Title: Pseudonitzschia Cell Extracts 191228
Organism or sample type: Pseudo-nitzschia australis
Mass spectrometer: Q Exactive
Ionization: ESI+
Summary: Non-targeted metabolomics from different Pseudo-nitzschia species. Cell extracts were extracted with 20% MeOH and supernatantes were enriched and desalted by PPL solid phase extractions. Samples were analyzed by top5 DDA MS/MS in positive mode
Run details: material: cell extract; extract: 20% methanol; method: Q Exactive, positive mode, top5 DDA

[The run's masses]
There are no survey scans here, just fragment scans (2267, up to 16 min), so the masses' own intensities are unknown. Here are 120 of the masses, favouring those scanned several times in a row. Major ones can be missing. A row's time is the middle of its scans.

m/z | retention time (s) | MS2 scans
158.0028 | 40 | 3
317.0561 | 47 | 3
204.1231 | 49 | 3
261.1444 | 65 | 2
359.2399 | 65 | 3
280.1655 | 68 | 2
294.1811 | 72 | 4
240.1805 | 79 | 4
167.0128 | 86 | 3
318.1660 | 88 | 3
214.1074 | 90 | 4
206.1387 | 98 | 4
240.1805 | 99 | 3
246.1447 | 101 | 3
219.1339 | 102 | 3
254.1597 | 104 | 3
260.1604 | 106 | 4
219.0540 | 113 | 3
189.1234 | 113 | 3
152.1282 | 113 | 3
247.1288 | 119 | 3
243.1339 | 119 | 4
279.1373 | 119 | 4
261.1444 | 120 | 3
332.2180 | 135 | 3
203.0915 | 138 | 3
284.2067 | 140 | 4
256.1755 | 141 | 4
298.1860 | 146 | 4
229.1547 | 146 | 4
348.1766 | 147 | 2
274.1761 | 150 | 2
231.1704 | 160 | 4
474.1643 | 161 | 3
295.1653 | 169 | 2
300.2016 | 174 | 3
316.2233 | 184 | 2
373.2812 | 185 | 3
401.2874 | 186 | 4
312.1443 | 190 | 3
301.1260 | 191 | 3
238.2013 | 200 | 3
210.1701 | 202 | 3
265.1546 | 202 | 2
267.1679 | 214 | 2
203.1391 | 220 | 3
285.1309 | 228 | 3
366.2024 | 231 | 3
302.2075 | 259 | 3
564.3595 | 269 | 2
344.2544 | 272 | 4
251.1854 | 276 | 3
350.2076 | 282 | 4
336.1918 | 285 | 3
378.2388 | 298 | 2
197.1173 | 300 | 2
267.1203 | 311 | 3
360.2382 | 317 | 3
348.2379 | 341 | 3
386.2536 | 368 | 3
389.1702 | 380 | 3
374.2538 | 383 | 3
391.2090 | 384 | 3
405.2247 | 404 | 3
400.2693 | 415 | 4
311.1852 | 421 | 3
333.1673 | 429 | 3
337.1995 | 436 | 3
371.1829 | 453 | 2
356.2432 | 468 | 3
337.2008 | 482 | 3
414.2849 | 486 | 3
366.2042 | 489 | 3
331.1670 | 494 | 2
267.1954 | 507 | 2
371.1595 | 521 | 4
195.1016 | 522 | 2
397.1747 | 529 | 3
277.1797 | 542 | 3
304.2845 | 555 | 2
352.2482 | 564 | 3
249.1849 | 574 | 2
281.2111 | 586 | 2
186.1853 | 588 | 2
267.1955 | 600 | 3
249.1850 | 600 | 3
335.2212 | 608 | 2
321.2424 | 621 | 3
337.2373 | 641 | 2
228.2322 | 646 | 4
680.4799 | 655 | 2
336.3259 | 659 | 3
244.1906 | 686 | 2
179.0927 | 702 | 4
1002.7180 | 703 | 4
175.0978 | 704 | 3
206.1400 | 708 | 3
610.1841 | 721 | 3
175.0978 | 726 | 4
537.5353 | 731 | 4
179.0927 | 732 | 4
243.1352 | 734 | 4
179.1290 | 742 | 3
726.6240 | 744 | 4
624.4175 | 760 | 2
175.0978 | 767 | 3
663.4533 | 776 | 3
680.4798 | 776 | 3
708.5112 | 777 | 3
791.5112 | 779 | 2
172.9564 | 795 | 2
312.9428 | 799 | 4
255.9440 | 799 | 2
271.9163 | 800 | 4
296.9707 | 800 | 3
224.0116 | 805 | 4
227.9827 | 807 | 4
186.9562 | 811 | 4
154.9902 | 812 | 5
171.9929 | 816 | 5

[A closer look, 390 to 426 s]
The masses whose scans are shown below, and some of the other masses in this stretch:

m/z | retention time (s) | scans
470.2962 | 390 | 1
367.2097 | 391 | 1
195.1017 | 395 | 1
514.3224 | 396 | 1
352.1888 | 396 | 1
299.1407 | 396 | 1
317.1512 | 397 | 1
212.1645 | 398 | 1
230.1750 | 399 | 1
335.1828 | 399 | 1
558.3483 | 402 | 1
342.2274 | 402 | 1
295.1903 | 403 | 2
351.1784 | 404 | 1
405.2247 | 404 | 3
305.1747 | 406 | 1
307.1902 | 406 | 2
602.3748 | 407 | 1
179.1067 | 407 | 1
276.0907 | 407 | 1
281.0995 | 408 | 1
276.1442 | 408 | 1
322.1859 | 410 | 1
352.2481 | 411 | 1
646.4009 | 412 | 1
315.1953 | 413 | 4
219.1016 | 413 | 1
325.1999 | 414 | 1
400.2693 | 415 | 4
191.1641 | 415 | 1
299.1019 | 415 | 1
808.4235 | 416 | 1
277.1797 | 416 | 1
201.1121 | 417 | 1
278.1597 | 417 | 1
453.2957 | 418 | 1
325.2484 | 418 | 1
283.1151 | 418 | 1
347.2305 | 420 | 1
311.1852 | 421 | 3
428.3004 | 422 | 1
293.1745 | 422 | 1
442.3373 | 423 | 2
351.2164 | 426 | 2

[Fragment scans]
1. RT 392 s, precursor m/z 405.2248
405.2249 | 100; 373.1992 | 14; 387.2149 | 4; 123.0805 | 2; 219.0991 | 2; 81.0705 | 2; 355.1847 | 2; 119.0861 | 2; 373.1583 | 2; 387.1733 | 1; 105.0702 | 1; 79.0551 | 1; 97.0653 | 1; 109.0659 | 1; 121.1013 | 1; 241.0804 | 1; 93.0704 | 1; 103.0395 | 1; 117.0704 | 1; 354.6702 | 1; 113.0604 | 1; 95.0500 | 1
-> Tentatively the lipid FA 20:4;O4 methyl ester (C21H34O6, [M+Na]+). (p = 0.50).
Peak formulas, by exact mass: 79.0551 C6H7+; 81.0705 C6H9+; 93.0704 C7H9+; 95.0500 C6H7O+; 97.0653 C6H9O+; 103.0395 C4H7O3+; 105.0702 C8H9+; 109.0659 C7H9O+; 113.0604 C6H9O2+; 117.0704 C9H9+; 119.0861 C9H11+; 121.1013 C9H13+; 123.0805 C8H11O+; 219.0991 C11H16NaO3+; 373.1992 C20H30NaO5+ (CH4O lost); 387.2149 C21H32NaO5+ (H2O lost); 405.2249 C21H34NaO6+ precursor

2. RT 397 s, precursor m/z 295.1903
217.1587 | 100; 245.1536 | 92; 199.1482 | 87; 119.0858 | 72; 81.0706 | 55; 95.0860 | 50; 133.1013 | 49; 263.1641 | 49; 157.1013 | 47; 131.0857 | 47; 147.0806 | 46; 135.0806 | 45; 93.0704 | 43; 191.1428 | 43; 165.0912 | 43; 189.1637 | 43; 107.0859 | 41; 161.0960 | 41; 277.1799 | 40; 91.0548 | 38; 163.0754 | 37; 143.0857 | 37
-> Ion formula C17H27O4+; adduct and structure open. (p = 1.00).
Peak formulas, by exact mass: 81.0706 C6H9+; 91.0548 C7H7+; 93.0704 C7H9+; 95.0860 C7H11+; 107.0859 C8H11+; 119.0858 C9H11+; 131.0857 C10H11+; 133.1013 C10H13+; 135.0806 C9H11O+; 143.0857 C11H11+; 147.0806 C10H11O+; 157.1013 C12H13+; 161.0960 C11H13O+; 163.0754 C10H11O2+; 165.0912 C10H13O2+; 189.1637 C14H21+; 191.1428 C13H19O+; 199.1482 C15H19+; 217.1587 C15H21O+ (C2H6O3 lost); 245.1536 C16H21O2+; 263.1641 C16H23O3+ (CH4O lost); 277.1799 C17H25O3+ (H2O lost)

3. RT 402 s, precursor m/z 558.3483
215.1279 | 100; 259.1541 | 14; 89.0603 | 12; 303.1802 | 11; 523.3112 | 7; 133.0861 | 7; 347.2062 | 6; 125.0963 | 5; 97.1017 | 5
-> Likely formula C25H48O12 ([M+NH4]+, ion C25H52NO12+). (p = 1.00).
Possible structures for C25H48O12 [M+NH4]+ (probability): O=C(O)CCCCCCCC(=O)OCCOCCOCCOCCOCCOCCOCCOCCO (in silico), p=0.13; O=C(CCCCCCCC(=O)OCCOCCOCCOCCO)OCCOCCOCCOCCO (in silico), p=0.09; something else, p=0.78
Peak formulas, by exact mass: 89.0603 C4H9O2+; 97.1017 C7H13+; 125.0963 C8H13O+; 133.0861 C6H13O3+; 215.1279 C11H19O4+; 259.1541 C13H23O5+; 303.1802 C15H27O6+; 523.3112 C25H47O11+ (H2O + NH3 lost)

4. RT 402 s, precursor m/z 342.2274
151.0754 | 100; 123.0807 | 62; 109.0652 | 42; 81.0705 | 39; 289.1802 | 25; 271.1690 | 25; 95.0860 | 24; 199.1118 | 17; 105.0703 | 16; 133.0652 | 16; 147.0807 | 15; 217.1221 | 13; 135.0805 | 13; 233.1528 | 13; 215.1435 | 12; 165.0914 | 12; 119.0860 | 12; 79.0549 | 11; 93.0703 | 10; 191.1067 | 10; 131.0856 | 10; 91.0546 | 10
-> Likely formula C18H28O5 ([M+NH4]+, ion C18H32NO5+). (p = 0.95).
Peak formulas, by exact mass: 79.0549 C6H7+; 81.0705 C6H9+; 91.0546 C7H7+; 93.0703 C7H9+; 95.0860 C7H11+; 105.0703 C8H9+; 109.0652 C7H9O+; 119.0860 C9H11+; 123.0807 C8H11O+; 131.0856 C10H11+; 133.0652 C9H9O+; 135.0805 C9H11O+; 147.0807 C10H11O+; 151.0754 C9H11O2+; 165.0914 C10H13O2+; 215.1435 C15H19O+; 271.1690 C18H23O2+; 289.1802 C18H25O3+ (2 H2O + NH3 lost)

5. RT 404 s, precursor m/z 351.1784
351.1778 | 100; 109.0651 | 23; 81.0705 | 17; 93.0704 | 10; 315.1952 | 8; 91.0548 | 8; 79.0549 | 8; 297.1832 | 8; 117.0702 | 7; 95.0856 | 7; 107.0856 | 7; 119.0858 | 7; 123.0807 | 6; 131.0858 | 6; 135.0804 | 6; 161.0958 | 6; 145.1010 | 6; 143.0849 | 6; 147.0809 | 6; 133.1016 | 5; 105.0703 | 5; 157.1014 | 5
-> By mass alone: 157.1014 C12H13+, 145.1010 C11H13+, 135.0804 C9H11O+, 133.1016 C10H13+, 131.0858 C10H11+, 123.0807 C8H11O+, 119.0858 C9H11+, 117.0702 C9H9+, 109.0651 C7H9O+, 107.0856 C8H11+, 105.0703 C8H9+, 95.0856 C7H11+, 93.0704 C7H9+, 91.0548 C7H7+, 81.0705 C6H9+, 79.0549 C6H7+. Often a marker: 91.0548 (benzyl or tropylium); isomers are possible. Formula: undetermined. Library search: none.

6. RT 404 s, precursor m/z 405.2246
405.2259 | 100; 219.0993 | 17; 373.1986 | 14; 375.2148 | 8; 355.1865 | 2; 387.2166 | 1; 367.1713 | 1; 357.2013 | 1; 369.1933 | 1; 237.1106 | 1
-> Likely formula C21H34O6 ([M+Na]+, ion C21H34NaO6+). (p = 0.87).
Peak formulas, by exact mass: 219.0993 C11H16NaO3+; 373.1986 C20H30NaO5+ (CH4O lost); 375.2148 C20H32NaO5+ (CH2O lost); 405.2259 C21H34NaO6+ precursor

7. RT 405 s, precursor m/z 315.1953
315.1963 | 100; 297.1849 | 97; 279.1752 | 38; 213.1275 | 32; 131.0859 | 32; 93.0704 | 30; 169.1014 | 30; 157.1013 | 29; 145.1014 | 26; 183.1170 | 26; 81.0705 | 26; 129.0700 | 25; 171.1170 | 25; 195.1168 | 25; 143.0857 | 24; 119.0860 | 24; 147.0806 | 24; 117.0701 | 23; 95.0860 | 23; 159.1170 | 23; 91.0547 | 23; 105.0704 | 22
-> Ion formula C20H27O3+; adduct and structure open. (p = 1.00).
Peak formulas, by exact mass: 81.0705 C6H9+; 91.0547 C7H7+; 93.0704 C7H9+; 95.0860 C7H11+; 105.0704 C8H9+; 117.0701 C9H9+; 119.0860 C9H11+; 129.0700 C10H9+; 131.0859 C10H11+; 143.0857 C11H11+; 145.1014 C11H13+; 147.0806 C10H11O+; 157.1013 C12H13+; 159.1170 C12H15+; 169.1014 C13H13+; 171.1170 C13H15+; 183.1170 C14H15+; 195.1168 C15H15+; 213.1275 C15H17O+; 279.1752 C20H23O+ (2 H2O lost); 297.1849 C20H25O2+ (H2O lost); 315.1963 C20H27O3+ precursor

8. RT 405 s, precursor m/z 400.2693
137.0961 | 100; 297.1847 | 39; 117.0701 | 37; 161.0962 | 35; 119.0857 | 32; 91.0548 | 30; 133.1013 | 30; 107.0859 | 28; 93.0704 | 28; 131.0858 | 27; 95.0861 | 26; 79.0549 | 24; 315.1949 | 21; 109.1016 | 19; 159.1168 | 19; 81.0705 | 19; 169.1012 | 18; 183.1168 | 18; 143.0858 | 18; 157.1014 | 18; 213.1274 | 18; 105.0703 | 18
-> Likely formula C21H34O6 ([M+NH4]+, ion C21H38NO6+). (p = 0.99).
Peak formulas, by exact mass: 79.0549 C6H7+; 81.0705 C6H9+; 91.0548 C7H7+; 93.0704 C7H9+; 95.0861 C7H11+; 105.0703 C8H9+; 107.0859 C8H11+; 109.1016 C8H13+; 117.0701 C9H9+; 119.0857 C9H11+; 131.0858 C10H11+; 133.1013 C10H13+; 137.0961 C9H13O+; 143.0858 C11H11+; 157.1014 C12H13+; 159.1168 C12H15+; 161.0962 C11H13O+; 169.1012 C13H13+; 183.1168 C14H15+; 213.1274 C15H17O+; 297.1847 C20H25O2+

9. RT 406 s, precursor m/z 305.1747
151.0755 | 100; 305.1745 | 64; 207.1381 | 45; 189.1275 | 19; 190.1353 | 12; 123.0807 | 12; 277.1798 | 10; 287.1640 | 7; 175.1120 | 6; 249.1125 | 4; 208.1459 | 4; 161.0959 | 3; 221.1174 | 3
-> Ion formula C18H25O4+; adduct and structure open. (p = 0.99).
Peak formulas, by exact mass: 123.0807 C8H11O+; 151.0755 C9H11O2+; 175.1120 C12H15O+; 189.1275 C13H17O+; 190.1353 C13H18O+•; 207.1381 C13H19O2+ (C5H6O2 lost); 249.1125 C14H17O4+ (C4H8 lost); 277.1798 C17H25O3+ (CO lost); 287.1640 C18H23O3+ (H2O lost); 305.1745 C18H25O4+ precursor

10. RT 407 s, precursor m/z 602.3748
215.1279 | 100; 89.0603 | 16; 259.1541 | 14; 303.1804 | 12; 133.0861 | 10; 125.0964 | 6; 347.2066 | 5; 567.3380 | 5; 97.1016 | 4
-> Likely formula C27H52O13 ([M+NH4]+, ion C27H56NO13+). (p = 0.98).
Possible structures for C27H52O13 [M+NH4]+ (probability): O=C(O)CCCCCCCC(=O)OCCOCCOCCOCCOCCOCCOCCOCCOCCO (in silico), p=0.15; O=C(CCCCCCCC(=O)OCCOCCOCCOCCOCCO)OCCOCCOCCOCCO (in silico), p=0.07; something else, p=0.78
Peak formulas, by exact mass: 89.0603 C4H9O2+; 125.0964 C8H13O+; 133.0861 C6H13O3+; 215.1279 C11H19O4+; 259.1541 C13H23O5+; 303.1804 C15H27O6+; 567.3380 C27H51O12+ (H2O + NH3 lost)

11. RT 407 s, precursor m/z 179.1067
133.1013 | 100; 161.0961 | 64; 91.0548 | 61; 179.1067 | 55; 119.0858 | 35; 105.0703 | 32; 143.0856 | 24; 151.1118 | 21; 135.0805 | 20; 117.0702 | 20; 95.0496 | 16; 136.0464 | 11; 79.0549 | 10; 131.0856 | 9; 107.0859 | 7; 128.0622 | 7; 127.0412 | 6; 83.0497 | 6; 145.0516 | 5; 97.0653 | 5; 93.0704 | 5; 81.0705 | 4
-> Ion formula C11H15O2+; adduct and structure open. (p = 0.99).
Peak formulas, by exact mass: 79.0549 C6H7+; 81.0705 C6H9+ (C5H6O2 lost); 83.0497 C5H7O+ (C6H8O lost); 91.0548 C7H7+ (C4H8O2 lost); 93.0704 C7H9+ (C4H6O2 lost); 95.0496 C6H7O+ (C5H8O lost); 97.0653 C6H9O+ (C5H6O lost); 105.0703 C8H9+ (C3H6O2 lost); 107.0859 C8H11+ (C3H4O2 lost); 117.0702 C9H9+ (C2H6O2 lost); 119.0858 C9H11+ (C2H4O2 lost); 131.0856 C10H11+ (CH4O2 lost); 133.1013 C10H13+ (CH2O2 lost); 135.0805 C9H11O+ (C2H4O lost); 143.0856 C11H11+ (2 H2O lost); 151.1118 C10H15O+ (CO lost); 161.0961 C11H13O+ (H2O lost); 179.1067 C11H15O2+ precursor

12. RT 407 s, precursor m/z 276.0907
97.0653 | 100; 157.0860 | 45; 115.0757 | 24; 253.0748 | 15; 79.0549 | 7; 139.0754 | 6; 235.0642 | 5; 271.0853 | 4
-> By mass alone: 157.0860 C8H13O3+, 115.0757 C6H11O2+, 97.0653 C6H9O+. Candidate ion formulas, none certain: C11H18NO5S+ 0.17. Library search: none.

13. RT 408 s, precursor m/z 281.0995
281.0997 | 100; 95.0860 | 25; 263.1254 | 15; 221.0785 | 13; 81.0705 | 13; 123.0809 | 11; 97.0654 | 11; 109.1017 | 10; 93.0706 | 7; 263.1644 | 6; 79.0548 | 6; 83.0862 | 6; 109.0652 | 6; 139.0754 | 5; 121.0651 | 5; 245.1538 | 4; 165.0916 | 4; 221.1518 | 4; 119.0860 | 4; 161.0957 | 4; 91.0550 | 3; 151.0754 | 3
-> Best ion formula, uncertain: C12H18NaO6+. (p = 0.88).
Peak formulas, by exact mass: 79.0548 C6H7+; 81.0705 C6H9+; 83.0862 C6H11+; 91.0550 C7H7+; 93.0706 C7H9+; 95.0860 C7H11+; 97.0654 C6H9O+; 109.0652 C7H9O+; 109.1017 C8H13+; 119.0860 C9H11+; 121.0651 C8H9O+; 123.0809 C8H11O+; 139.0754 C8H11O2+; 151.0754 C9H11O2+; 161.0957 C11H13O+; 165.0916 C10H13O2+; 221.0785 C10H14NaO4+ (C2H4O2 lost); 281.0997 C12H18NaO6+ precursor

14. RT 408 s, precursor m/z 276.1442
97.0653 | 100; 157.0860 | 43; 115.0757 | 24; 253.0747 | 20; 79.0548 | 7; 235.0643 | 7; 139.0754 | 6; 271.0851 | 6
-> Likely formula C12H18O6 ([M+NH4]+, ion C12H22NO6+). (p = 0.96). Likely class: Carboxylic acids and derivatives.
Peak formulas, by exact mass: 79.0548 C6H7+; 97.0653 C6H9O+; 115.0757 C6H11O2+; 139.0754 C8H11O2+; 157.0860 C8H13O3+

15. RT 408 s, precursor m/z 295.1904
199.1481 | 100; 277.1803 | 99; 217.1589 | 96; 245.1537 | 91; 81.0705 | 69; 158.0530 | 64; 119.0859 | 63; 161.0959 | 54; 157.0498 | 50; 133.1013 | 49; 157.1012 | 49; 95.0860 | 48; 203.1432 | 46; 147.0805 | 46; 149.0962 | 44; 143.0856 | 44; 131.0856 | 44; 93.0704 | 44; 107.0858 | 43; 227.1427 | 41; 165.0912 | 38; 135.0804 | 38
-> Ion formula C17H27O4+; adduct and structure open. (p = 1.00).
Peak formulas, by exact mass: 81.0705 C6H9+; 93.0704 C7H9+; 95.0860 C7H11+; 107.0858 C8H11+; 119.0859 C9H11+; 131.0856 C10H11+; 133.1013 C10H13+; 135.0804 C9H11O+; 143.0856 C11H11+; 147.0805 C10H11O+; 149.0962 C10H13O+; 157.0498 C7H9O4+; 157.1012 C12H13+; 161.0959 C11H13O+; 165.0912 C10H13O2+; 199.1481 C15H19+; 203.1432 C14H19O+ (C3H8O3 lost); 217.1589 C15H21O+ (C2H6O3 lost); 227.1427 C16H19O+; 245.1537 C16H21O2+; 277.1803 C17H25O3+ (H2O lost)

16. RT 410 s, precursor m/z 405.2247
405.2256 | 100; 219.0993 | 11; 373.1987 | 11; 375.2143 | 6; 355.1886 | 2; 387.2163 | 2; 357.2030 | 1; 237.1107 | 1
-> Likely formula C21H34O6 ([M+Na]+, ion C21H34NaO6+). (p = 0.87).
Peak formulas, by exact mass: 219.0993 C11H16NaO3+; 237.1107 C11H18NaO4+; 373.1987 C20H30NaO5+ (CH4O lost); 375.2143 C20H32NaO5+ (CH2O lost); 405.2256 C21H34NaO6+ precursor

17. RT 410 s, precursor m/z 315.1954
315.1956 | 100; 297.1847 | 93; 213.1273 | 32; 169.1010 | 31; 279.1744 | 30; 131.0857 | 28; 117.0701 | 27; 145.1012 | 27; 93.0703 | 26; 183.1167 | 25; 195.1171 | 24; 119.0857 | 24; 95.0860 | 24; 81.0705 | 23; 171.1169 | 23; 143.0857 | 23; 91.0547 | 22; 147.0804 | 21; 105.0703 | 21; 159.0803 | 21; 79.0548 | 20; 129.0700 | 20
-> Ion formula C20H27O3+; adduct and structure open. (p = 1.00).
Peak formulas, by exact mass: 79.0548 C6H7+; 81.0705 C6H9+; 91.0547 C7H7+; 93.0703 C7H9+; 95.0860 C7H11+; 105.0703 C8H9+; 117.0701 C9H9+; 119.0857 C9H11+; 129.0700 C10H9+; 131.0857 C10H11+; 143.0857 C11H11+; 145.1012 C11H13+; 147.0804 C10H11O+; 159.0803 C11H11O+; 169.1010 C13H13+; 171.1169 C13H15+; 183.1167 C14H15+; 195.1171 C15H15+; 213.1273 C15H17O+; 279.1744 C20H23O+ (2 H2O lost); 297.1847 C20H25O2+ (H2O lost); 315.1956 C20H27O3+ precursor

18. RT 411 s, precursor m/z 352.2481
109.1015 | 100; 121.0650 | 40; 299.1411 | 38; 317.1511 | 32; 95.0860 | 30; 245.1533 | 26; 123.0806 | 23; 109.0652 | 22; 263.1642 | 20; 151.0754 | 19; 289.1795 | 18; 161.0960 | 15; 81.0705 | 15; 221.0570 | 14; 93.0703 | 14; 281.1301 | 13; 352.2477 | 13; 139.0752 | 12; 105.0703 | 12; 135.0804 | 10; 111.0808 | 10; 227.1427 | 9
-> By mass alone: 161.0960 C11H13O+, 135.0804 C9H11O+, 123.0806 C8H11O+, 121.0650 C8H9O+, 111.0808 C7H11O+, 109.1015 C8H13+, 109.0652 C7H9O+, 105.0703 C8H9+, 95.0860 C7H11+, 93.0703 C7H9+, 81.0705 C6H9+. Formula: undetermined. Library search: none.

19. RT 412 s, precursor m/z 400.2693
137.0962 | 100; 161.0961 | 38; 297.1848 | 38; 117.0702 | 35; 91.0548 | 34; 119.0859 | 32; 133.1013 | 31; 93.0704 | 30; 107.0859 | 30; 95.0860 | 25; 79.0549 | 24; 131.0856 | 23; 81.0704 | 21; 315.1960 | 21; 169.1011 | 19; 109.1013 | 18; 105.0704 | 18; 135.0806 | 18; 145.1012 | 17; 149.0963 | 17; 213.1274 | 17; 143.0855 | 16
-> Ion formula C21H38NO6+; adduct and structure open. (p = 1.00).
Peak formulas, by exact mass: 79.0549 C6H7+; 81.0704 C6H9+; 91.0548 C7H7+; 93.0704 C7H9+; 95.0860 C7H11+; 105.0704 C8H9+; 107.0859 C8H11+; 109.1013 C8H13+; 117.0702 C9H9+; 119.0859 C9H11+; 131.0856 C10H11+; 133.1013 C10H13+; 135.0806 C9H11O+; 137.0962 C9H13O+; 143.0855 C11H11+; 145.1012 C11H13+; 149.0963 C10H13O+; 161.0961 C11H13O+; 169.1011 C13H13+; 213.1274 C15H17O+; 297.1848 C20H25O2+; 315.1960 C20H27O3+

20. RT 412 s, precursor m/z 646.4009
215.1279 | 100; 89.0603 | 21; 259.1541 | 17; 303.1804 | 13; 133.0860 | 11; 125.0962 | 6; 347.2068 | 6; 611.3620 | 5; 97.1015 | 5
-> Likely formula C29H56O14 ([M+NH4]+, ion C29H60NO14+). (p = 0.99).
Possible structures for C29H56O14 [M+NH4]+ (probability): O=C(O)CCCCCCCC(=O)OCCOCCOCCOCCOCCOCCOCCOCCOCCOCCO (in silico), p=0.16; something else, p=0.84
Peak formulas, by exact mass: 89.0603 C4H9O2+; 97.1015 C7H13+; 125.0962 C8H13O+; 133.0860 C6H13O3+; 215.1279 C11H19O4+; 259.1541 C13H23O5+; 303.1804 C15H27O6+; 347.2068 C17H31O7+

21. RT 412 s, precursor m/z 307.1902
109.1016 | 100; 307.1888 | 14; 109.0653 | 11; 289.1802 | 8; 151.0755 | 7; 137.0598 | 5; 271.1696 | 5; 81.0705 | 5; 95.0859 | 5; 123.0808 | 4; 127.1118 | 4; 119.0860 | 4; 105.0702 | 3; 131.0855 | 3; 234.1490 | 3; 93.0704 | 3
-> Ion formula C18H27O4+; adduct and structure open. (p = 0.99).
Peak formulas, by exact mass: 81.0705 C6H9+; 95.0859 C7H11+; 109.0653 C7H9O+; 109.1016 C8H13+; 123.0808 C8H11O+; 127.1118 C8H15O+; 137.0598 C8H9O2+; 151.0755 C9H11O2+; 271.1696 C18H23O2+ (2 H2O lost); 289.1802 C18H25O3+ (H2O lost); 307.1888 C18H27O4+ precursor

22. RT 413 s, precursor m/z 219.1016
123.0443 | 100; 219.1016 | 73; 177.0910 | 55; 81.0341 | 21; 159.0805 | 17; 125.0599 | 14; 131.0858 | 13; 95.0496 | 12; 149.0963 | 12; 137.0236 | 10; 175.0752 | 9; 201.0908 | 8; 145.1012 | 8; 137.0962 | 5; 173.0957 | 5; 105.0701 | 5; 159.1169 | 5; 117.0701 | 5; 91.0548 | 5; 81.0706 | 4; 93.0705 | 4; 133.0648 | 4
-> Ion formula C13H15O3+; adduct and structure open. (p = 0.98).
Peak formulas, by exact mass: 81.0341 C5H5O+; 81.0706 C6H9+; 91.0548 C7H7+; 93.0705 C7H9+; 95.0496 C6H7O+; 105.0701 C8H9+; 117.0701 C9H9+; 123.0443 C7H7O2+ (C6H8O lost); 125.0599 C7H9O2+ (C6H6O lost); 131.0858 C10H11+ (C3H4O3 lost); 133.0648 C9H9O+ (C4H6O2 lost); 137.0236 C7H5O3+ (C6H10 lost); 137.0962 C9H13O+ (C4H2O2 lost); 145.1012 C11H13+ (C2H2O3 lost); 149.0963 C10H13O+ (C3H2O2 lost); 159.0805 C11H11O+ (C2H4O2 lost); 173.0957 C12H13O+ (CH2O2 lost); 175.0752 C11H11O2+ (C2H4O lost); 177.0910 C11H13O2+ (C2H2O lost); 201.0908 C13H13O2+ (H2O lost); 219.1016 C13H15O3+ precursor

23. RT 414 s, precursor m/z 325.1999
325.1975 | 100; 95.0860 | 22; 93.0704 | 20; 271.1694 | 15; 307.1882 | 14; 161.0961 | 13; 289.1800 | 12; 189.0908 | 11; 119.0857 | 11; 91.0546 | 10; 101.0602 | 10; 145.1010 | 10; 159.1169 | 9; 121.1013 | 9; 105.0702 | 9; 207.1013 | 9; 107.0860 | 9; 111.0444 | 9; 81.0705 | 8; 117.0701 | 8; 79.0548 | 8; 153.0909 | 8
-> Losses from the precursor: 2 H2O to 289.1800, 3 H2O to 271.1694. By mass alone: 161.0961 C11H13O+, 159.1169 C12H15+, 145.1010 C11H13+, 121.1013 C9H13+, 119.0857 C9H11+, 117.0701 C9H9+, 111.0444 C6H7O2+, 107.0860 C8H11+, 105.0702 C8H9+, 101.0602 C5H9O2+, 95.0860 C7H11+, 93.0704 C7H9+, 91.0546 C7H7+, 81.0705 C6H9+, 79.0548 C6H7+. Often a marker: 91.0546 (benzyl or tropylium); isomers are possible. Formula: undetermined. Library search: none.

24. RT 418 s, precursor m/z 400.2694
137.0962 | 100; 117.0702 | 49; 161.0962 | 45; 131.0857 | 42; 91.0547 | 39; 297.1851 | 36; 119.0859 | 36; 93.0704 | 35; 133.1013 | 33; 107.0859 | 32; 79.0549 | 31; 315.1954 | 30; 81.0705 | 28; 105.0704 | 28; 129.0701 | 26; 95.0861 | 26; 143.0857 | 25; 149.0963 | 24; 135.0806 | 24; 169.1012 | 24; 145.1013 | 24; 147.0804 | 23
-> Likely formula C21H34O6 ([M+NH4]+, ion C21H38NO6+). (p = 0.99).
Peak formulas, by exact mass: 79.0549 C6H7+; 81.0705 C6H9+; 91.0547 C7H7+; 93.0704 C7H9+; 95.0861 C7H11+; 105.0704 C8H9+; 107.0859 C8H11+; 117.0702 C9H9+; 119.0859 C9H11+; 129.0701 C10H9+; 131.0857 C10H11+; 133.1013 C10H13+; 135.0806 C9H11O+; 137.0962 C9H13O+; 143.0857 C11H11+; 145.1013 C11H13+; 147.0804 C10H11O+; 149.0963 C10H13O+; 161.0962 C11H13O+; 169.1012 C13H13+; 297.1851 C20H25O2+; 315.1954 C20H27O3+

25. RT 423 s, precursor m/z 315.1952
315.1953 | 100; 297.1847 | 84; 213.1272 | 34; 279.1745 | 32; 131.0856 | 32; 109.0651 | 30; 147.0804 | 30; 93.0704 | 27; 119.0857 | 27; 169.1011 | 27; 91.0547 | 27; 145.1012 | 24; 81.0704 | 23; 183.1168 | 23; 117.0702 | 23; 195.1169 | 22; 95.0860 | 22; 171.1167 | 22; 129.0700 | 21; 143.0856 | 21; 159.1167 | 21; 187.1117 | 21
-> Ion formula C20H27O3+; adduct and structure open. (p = 1.00).
Peak formulas, by exact mass: 81.0704 C6H9+; 91.0547 C7H7+; 93.0704 C7H9+; 95.0860 C7H11+; 109.0651 C7H9O+; 117.0702 C9H9+; 119.0857 C9H11+; 129.0700 C10H9+; 131.0856 C10H11+; 143.0856 C11H11+; 145.1012 C11H13+; 147.0804 C10H11O+; 159.1167 C12H15+; 169.1011 C13H13+; 171.1167 C13H15+; 183.1168 C14H15+; 187.1117 C13H15O+; 195.1169 C15H15+; 213.1272 C15H17O+; 279.1745 C20H23O+ (2 H2O lost); 297.1847 C20H25O2+ (H2O lost); 315.1953 C20H27O3+ precursor

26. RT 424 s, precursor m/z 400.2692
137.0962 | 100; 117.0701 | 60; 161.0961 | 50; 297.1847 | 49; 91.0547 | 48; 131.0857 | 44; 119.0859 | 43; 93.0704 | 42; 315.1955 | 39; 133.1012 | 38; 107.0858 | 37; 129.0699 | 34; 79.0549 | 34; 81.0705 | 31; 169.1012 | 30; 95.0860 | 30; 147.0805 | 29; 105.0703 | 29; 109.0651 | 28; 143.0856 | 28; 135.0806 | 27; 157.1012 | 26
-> Likely formula C21H34O6 ([M+NH4]+, ion C21H38NO6+). (p = 0.99).
Peak formulas, by exact mass: 79.0549 C6H7+; 81.0705 C6H9+; 91.0547 C7H7+; 93.0704 C7H9+; 95.0860 C7H11+; 105.0703 C8H9+; 107.0858 C8H11+; 109.0651 C7H9O+; 117.0701 C9H9+; 119.0859 C9H11+; 129.0699 C10H9+; 131.0857 C10H11+; 133.1012 C10H13+; 135.0806 C9H11O+; 137.0962 C9H13O+; 143.0856 C11H11+; 147.0805 C10H11O+; 157.1012 C12H13+; 161.0961 C11H13O+; 169.1012 C13H13+; 297.1847 C20H25O2+; 315.1955 C20H27O3+

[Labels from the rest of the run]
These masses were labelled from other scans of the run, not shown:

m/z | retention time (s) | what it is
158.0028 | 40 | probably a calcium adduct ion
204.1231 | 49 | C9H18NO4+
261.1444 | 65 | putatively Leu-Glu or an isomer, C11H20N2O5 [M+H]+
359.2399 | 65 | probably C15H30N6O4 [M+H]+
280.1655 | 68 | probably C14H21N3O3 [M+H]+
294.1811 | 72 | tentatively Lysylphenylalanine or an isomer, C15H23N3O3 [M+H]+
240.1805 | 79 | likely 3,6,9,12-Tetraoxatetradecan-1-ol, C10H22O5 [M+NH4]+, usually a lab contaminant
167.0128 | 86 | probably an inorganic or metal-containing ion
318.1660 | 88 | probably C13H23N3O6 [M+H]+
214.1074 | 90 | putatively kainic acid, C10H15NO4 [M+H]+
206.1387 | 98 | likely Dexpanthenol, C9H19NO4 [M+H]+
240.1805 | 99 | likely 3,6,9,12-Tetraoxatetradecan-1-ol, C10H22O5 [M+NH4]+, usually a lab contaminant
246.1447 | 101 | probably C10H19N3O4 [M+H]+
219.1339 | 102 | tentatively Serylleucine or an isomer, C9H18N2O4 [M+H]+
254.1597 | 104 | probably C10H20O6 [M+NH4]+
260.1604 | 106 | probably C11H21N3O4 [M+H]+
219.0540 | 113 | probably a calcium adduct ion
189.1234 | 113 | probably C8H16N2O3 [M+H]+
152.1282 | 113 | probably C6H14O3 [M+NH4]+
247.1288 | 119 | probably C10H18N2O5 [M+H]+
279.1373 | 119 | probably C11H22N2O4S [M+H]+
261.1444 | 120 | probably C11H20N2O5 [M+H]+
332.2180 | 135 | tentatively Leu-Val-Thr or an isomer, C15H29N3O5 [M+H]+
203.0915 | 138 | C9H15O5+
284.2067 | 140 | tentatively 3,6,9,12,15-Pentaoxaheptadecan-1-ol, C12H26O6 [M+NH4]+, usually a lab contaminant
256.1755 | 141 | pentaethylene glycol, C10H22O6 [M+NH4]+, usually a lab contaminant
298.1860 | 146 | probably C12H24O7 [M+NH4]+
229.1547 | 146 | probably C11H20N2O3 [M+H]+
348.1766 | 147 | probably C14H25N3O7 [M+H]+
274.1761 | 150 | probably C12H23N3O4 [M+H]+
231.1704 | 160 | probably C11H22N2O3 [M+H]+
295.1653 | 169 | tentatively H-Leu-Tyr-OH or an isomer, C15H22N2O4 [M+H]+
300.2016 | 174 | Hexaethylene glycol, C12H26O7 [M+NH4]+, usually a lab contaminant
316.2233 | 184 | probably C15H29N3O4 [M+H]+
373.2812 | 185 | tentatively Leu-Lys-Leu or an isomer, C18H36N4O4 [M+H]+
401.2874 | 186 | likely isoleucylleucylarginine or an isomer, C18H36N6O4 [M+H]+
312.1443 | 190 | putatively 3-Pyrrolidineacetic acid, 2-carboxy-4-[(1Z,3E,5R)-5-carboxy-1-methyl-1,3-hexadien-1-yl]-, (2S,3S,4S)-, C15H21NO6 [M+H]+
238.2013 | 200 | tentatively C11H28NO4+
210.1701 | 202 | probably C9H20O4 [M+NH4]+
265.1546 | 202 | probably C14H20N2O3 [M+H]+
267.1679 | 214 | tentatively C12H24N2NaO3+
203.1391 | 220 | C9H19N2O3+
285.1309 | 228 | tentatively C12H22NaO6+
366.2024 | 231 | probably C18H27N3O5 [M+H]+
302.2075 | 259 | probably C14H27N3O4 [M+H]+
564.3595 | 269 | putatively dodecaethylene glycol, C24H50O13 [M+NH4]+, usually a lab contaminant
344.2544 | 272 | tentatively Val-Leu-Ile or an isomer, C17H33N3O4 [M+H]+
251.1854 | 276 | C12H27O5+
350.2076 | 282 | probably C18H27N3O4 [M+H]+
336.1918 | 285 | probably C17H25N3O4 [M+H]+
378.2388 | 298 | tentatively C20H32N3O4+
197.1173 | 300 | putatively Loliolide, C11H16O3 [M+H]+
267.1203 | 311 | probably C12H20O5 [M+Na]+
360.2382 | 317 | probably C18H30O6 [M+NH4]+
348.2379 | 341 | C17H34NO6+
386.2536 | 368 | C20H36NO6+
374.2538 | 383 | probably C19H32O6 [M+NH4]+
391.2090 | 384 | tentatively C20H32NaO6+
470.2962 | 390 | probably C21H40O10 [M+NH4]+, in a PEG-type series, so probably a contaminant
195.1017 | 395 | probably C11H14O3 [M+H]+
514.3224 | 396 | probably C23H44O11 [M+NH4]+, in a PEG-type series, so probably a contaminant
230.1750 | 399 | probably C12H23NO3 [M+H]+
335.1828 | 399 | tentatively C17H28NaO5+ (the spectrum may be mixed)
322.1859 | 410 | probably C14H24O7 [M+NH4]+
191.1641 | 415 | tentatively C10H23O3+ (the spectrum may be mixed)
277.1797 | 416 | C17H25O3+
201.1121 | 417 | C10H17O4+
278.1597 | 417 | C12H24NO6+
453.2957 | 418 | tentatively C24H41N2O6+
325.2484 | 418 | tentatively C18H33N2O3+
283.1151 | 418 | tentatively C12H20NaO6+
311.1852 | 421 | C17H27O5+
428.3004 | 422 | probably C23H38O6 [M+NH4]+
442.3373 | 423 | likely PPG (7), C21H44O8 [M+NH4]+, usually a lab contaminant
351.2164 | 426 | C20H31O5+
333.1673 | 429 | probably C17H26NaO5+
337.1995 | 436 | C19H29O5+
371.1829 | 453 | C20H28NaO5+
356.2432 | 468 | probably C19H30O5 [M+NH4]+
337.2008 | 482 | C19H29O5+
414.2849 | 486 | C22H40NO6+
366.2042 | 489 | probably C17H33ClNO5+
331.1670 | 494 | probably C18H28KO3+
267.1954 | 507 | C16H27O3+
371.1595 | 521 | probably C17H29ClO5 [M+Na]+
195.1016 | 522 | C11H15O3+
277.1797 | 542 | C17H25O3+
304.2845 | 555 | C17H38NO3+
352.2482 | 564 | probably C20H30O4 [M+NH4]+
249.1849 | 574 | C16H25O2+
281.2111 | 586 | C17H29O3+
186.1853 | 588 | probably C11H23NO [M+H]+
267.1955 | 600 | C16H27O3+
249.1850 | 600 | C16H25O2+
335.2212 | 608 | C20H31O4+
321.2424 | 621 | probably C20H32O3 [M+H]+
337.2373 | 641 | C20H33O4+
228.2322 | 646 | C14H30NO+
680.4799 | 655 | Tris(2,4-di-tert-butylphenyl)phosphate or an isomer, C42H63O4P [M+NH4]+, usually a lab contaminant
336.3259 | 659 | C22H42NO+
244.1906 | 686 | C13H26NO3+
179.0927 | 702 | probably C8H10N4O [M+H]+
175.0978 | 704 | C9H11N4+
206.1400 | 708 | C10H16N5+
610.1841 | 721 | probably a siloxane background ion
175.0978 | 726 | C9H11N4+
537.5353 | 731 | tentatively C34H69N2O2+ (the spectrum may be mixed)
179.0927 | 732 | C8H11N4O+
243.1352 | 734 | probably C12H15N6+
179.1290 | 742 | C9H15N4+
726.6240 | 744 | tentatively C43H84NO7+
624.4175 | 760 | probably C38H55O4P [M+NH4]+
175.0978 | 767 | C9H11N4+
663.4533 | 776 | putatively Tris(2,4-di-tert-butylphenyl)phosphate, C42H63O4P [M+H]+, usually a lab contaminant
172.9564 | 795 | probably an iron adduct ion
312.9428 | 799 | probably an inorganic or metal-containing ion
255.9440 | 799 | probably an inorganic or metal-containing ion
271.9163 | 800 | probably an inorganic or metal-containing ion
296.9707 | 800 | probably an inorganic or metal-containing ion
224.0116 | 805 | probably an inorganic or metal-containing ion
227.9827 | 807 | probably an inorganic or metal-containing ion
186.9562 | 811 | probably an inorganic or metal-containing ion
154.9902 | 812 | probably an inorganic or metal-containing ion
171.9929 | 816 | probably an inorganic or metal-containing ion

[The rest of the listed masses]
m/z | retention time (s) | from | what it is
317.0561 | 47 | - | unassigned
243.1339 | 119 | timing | probably [M+H-H2O]+ of the molecule that gives 261.1444 (C11H20N2O5)
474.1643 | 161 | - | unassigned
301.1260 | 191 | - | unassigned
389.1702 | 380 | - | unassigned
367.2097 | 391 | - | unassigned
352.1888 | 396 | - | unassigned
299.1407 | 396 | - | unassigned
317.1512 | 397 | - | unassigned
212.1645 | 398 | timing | probably [M+H-H2O]+ of the molecule that gives 230.1750 (C12H23NO3)
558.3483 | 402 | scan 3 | probably C25H48O12 [M+NH4]+, in a PEG-type series, so probably a contaminant
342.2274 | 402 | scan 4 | probably C18H28O5 [M+NH4]+
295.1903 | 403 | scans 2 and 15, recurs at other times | C17H27O4+ (perhaps background, or a peak's tail)
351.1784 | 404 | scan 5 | unassigned
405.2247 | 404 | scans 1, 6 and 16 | tentatively FA 20:4;O4 methyl ester, C21H34O6 [M+Na]+
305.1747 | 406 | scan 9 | C18H25O4+
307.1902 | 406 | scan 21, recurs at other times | C18H27O4+ (perhaps background, or a peak's tail)
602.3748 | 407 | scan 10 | probably C27H52O13 [M+NH4]+, in a PEG-type series, so probably a contaminant
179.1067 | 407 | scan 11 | C11H15O2+
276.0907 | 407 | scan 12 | unassigned
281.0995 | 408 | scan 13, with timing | probably [M+Na]+ of the molecule that gives 276.1442 (C12H18O6)
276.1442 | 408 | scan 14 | probably C12H18O6 [M+NH4]+
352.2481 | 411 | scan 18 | unassigned
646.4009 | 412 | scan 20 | probably C29H56O14 [M+NH4]+, in a PEG-type series, so probably a contaminant
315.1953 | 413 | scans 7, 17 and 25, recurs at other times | C20H27O3+ (perhaps background, or a peak's tail)
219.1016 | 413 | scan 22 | C13H15O3+
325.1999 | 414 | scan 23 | unassigned
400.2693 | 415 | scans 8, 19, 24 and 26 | probably C21H34O6 [M+NH4]+
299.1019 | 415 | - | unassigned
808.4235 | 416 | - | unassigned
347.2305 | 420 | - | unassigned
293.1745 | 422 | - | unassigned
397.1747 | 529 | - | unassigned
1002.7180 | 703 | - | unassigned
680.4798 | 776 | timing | probably [M+NH4]+ of the molecule that gives 663.4533 (putatively Tris(2,4-di-tert-butylphenyl)phosphate), usually a lab contaminant
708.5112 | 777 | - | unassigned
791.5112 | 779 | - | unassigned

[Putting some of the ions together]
- At 120 s, 2 masses probably come from one molecule, C11H20N2O5: 261.1444 [M+H]+ and 243.1339 [M+H-H2O]+.
- At 399 s, 2 masses probably come from one molecule, C12H23NO3: 230.1750 [M+H]+ and 212.1645 [M+H-H2O]+.
- At 408 s, 2 masses probably come from one molecule, C12H18O6: 276.1442 [M+NH4]+ and 281.0995 [M+Na]+.
- At 776 s, 2 masses probably come from one molecule, putatively Tris(2,4-di-tert-butylphenyl)phosphate (C42H63O4P), usually a lab contaminant: 663.4533 [M+H]+ and 680.4798 [M+NH4]+.